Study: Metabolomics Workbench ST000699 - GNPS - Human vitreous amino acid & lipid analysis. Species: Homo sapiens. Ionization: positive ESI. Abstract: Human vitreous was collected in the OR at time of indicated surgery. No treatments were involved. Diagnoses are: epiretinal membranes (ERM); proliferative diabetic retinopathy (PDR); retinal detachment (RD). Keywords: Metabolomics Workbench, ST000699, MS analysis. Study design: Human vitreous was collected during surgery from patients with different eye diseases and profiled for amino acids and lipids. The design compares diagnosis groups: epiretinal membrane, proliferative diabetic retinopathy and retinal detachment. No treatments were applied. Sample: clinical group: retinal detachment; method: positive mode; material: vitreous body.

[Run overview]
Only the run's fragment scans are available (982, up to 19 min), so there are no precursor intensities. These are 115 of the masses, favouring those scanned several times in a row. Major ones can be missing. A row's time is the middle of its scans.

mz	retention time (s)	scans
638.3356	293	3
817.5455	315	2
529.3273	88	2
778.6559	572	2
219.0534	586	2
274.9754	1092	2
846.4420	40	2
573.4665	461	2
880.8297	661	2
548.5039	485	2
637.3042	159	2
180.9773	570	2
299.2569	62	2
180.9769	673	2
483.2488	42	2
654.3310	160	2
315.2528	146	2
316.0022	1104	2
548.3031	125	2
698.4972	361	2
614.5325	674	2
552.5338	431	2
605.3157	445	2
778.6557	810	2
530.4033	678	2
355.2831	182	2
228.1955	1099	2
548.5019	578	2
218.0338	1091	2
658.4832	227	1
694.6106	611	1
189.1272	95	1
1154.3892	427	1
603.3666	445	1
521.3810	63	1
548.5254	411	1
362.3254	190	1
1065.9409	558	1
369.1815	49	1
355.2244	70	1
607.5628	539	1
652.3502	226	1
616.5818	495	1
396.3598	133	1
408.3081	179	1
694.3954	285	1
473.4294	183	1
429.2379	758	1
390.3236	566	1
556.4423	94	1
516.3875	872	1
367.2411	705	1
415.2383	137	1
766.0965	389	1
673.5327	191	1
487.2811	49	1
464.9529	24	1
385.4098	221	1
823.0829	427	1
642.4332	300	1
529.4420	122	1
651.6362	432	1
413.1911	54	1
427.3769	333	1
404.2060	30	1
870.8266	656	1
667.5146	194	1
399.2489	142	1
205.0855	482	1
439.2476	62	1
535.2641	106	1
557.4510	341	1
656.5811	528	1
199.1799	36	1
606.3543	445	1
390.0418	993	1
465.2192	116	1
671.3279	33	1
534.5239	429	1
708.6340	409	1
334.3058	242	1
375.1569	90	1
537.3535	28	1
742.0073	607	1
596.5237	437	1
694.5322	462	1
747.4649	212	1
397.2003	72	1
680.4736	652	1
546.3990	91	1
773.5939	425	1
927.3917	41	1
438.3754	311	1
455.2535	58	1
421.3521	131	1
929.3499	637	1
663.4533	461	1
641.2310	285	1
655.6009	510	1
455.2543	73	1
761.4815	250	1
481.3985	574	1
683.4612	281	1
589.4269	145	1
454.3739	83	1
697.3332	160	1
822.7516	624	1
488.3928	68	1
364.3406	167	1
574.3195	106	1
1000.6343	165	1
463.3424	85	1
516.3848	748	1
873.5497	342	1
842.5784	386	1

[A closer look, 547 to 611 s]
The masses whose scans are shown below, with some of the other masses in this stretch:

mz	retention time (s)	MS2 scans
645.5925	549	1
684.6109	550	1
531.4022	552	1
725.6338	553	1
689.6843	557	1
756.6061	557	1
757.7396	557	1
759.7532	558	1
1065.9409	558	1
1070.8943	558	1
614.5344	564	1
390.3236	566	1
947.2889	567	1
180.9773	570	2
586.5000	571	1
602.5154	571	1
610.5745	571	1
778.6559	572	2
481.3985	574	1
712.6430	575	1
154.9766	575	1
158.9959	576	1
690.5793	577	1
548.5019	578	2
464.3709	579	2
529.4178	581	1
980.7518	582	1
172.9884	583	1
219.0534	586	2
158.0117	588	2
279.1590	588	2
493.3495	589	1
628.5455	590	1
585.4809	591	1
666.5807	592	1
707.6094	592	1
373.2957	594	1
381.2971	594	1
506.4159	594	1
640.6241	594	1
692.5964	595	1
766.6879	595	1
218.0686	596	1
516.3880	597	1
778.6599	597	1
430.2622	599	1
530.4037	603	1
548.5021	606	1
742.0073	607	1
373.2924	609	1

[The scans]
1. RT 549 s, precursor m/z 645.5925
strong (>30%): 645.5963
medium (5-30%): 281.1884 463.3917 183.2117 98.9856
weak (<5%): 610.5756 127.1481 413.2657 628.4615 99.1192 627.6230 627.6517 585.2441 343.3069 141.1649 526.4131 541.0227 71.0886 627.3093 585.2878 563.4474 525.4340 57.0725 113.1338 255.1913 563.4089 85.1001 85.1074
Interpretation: Ion formula probably C39H82O4P+. A better scan would help confirm this.

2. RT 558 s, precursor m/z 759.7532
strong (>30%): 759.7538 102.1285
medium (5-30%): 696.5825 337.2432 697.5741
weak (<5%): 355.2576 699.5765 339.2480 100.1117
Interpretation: By mass alone: 102.1285 C6H16N+, 100.1117 C6H14N+.

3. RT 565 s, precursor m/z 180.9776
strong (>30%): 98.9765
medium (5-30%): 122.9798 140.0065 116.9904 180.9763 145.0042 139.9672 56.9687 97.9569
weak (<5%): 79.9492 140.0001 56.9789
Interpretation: Reads as inorganic or metal-containing ion. (p = 0.80)

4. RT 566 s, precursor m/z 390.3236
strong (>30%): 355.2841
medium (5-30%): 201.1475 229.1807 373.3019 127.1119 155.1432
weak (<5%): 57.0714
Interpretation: Ion formula probably C21H44NO5+.

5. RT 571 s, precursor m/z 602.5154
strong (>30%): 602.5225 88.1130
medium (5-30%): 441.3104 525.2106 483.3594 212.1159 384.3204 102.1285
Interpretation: Ion formula probably C35H70NO6+. What was isolated is the M+2 isotope of that ion. (p = 0.80)

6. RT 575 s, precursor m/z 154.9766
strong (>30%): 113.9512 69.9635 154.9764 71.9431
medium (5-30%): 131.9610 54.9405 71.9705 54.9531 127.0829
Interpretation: Reads as inorganic or metal-containing ion. (p = 0.80)

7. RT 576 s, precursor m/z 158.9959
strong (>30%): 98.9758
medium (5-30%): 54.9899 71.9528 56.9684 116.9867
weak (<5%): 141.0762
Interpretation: Reads as inorganic or metal-containing ion. (p = 0.80)

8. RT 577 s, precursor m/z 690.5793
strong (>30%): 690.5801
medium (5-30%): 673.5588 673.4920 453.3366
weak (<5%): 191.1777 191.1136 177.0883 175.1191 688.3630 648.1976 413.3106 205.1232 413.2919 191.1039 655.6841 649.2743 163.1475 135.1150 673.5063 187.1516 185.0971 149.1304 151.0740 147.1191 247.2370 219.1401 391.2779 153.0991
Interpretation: By mass alone: 163.1475 C12H19+.

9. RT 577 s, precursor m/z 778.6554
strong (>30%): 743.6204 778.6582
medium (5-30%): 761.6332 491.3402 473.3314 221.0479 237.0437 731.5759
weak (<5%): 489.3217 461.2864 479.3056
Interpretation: Mass differences fit NH3 to 761.6332, H2O + NH3 to 743.6204.

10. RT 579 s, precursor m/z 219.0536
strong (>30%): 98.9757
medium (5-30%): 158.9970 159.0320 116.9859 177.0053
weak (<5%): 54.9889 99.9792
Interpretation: Reads as metal adduct ion. (p = 0.60)

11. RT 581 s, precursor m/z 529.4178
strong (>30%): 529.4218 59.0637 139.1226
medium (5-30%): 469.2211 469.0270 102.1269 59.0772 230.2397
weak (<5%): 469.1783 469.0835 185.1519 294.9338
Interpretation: By mass alone: 139.1226 C8H15N2+, 102.1269 C6H16N+.

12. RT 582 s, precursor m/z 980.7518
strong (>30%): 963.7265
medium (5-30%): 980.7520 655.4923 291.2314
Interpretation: Ion formula probably C58H103NNaO9+. This ion alone may not settle the call. (p = 0.75)

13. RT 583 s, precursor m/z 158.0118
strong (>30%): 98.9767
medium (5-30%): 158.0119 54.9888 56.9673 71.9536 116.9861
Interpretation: Reads as inorganic or metal-containing ion. (p = 0.80)

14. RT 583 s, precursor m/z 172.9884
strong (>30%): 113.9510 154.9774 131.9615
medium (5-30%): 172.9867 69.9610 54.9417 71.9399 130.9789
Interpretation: Reads as inorganic or metal-containing ion. (p = 0.80)

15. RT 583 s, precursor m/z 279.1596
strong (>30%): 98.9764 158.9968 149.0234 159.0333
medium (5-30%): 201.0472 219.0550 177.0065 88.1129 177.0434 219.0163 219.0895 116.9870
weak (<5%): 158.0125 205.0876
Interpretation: Reads as calcium adduct ion (CaC10H27N2O4+). (p = 0.73)

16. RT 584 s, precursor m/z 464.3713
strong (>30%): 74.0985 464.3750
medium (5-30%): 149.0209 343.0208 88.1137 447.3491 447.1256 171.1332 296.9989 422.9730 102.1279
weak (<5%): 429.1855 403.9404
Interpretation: Ion formula probably C28H50NO4+. A better scan would help confirm this. Much of the strong signal is not assigned to this ion.

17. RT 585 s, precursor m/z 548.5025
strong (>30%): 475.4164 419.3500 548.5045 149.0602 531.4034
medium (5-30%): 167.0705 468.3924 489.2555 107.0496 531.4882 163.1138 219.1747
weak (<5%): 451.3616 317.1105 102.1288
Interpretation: [M+NH4]+ of C35H62O3; probably Irganox 1076, CCCCCCCCCCCCCCCCCCOC(=O)CCc1cc(C(C)(C)C)c(O)c(C(C)(C)C)c1 or a near isomer. (p = 0.79). Likely class: Fatty Acyls.
Chance of each structure for C35H62O3 [M+NH4]+: Irganox 1076, CCCCCCCCCCCCCCCCCCOC(=O)CCc1cc(C(C)(C)C)c(O)c(C(C)(C)C)c1 (0.27); octadecyl 3-(2,3-ditert-butyl-4-hydroxyphenyl)propanoate, CCCCCCCCCCCCCCCCCCOC(=O)CCc1ccc(O)c(C(C)(C)C)c1C(C)(C)C (0.06); CC(C)CCCCCCCCCCCCCCCOC(=O)CCc1cc(C(C)(C)C)c(O)c(C(C)(C)C)c1 (0.05); octadecyl 3-(2,6-ditert-butyl-4-hydroxyphenyl)propanoate, CCCCCCCCCCCCCCCCCCOC(=O)CCc1c(C(C)(C)C)cc(O)cc1C(C)(C)C (0.05); octadecyl 3-(2,5-ditert-butyl-4-hydroxyphenyl)propanoate, CCCCCCCCCCCCCCCCCCOC(=O)CCc1cc(C(C)(C)C)c(O)cc1C(C)(C)C (0.04); something else (0.53)

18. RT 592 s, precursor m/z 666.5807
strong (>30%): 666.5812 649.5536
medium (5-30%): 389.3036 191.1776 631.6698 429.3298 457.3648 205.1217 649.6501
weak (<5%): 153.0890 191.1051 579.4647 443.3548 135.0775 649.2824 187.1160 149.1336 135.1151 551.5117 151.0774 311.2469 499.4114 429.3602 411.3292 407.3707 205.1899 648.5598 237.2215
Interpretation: Mass differences fit NH3 to 649.5536. By mass alone: 149.1336 C11H17+.

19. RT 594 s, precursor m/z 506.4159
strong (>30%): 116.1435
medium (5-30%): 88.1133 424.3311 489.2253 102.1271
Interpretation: By mass alone: 116.1435 C7H18N+, 102.1271 C6H16N+.

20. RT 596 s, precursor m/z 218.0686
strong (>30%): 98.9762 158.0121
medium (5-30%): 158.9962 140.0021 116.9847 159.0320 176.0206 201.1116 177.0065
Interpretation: Reads as calcium adduct ion (CaC7H16NO4+). (p = 0.62)

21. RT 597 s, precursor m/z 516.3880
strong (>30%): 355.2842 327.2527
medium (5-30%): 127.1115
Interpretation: Ranked ion formulas (unconfirmed): C28H54NO7+, score 0.71.

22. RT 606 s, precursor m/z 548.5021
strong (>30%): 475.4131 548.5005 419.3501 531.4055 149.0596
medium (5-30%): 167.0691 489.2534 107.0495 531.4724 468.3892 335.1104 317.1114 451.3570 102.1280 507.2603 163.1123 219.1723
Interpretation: [M+NH4]+ of C35H62O3; a weak lead is Irganox 1076, CCCCCCCCCCCCCCCCCCOC(=O)CCc1cc(C(C)(C)C)c(O)c(C(C)(C)C)c1 or something close to it. (p = 0.70) Likely class: Fatty Acyls. A better scan would help confirm this.

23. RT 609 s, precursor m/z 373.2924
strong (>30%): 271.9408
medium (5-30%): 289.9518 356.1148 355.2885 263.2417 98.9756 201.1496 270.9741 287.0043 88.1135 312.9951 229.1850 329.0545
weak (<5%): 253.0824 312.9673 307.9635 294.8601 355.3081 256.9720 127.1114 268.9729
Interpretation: Ion formula probably C21H41O5+. Much of the strong signal is not assigned to this ion.

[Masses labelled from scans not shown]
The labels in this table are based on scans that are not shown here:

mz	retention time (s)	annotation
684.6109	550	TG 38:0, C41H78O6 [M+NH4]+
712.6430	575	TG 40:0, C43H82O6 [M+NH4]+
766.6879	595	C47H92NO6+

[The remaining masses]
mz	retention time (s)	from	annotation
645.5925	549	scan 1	tentatively C39H82O4P+
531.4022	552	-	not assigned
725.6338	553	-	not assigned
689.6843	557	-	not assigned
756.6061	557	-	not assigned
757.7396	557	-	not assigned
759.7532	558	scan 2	not assigned
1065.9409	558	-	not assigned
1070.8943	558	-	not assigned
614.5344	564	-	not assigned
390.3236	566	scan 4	tentatively C21H44NO5+
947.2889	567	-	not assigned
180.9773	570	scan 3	probably an inorganic or metal-containing ion
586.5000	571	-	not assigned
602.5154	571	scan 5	perhaps an isotope peak of C35H70NO6+
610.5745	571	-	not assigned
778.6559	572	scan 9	not assigned
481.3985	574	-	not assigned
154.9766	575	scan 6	probably an inorganic or metal-containing ion
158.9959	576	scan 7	probably an inorganic or metal-containing ion
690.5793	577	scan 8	not assigned
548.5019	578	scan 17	likely Irganox 1076 or an isomer, C35H62O3 [M+NH4]+, usually a lab contaminant
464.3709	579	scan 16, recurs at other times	tentatively C28H50NO4+ (the spectrum may be mixed) (perhaps background, or a peak's tail)
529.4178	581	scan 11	not assigned
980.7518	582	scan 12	tentatively C58H103NNaO9+
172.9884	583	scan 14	probably an inorganic or metal-containing ion
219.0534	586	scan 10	probably a metal adduct ion
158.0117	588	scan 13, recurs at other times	probably an inorganic or metal-containing ion (perhaps background, or a peak's tail)
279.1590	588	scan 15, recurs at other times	probably a calcium adduct ion (perhaps background, or a peak's tail)
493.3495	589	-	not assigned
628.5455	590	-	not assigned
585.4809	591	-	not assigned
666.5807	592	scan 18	not assigned
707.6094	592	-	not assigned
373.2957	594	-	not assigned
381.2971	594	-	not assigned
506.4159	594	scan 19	not assigned
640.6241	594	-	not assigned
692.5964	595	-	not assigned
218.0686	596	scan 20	probably a calcium adduct ion
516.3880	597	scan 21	not assigned
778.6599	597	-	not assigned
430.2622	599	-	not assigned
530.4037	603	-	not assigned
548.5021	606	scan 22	tentatively Irganox 1076 or an isomer, C35H62O3 [M+NH4]+, usually a lab contaminant
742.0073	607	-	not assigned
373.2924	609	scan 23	tentatively C21H41O5+ (the spectrum may be mixed)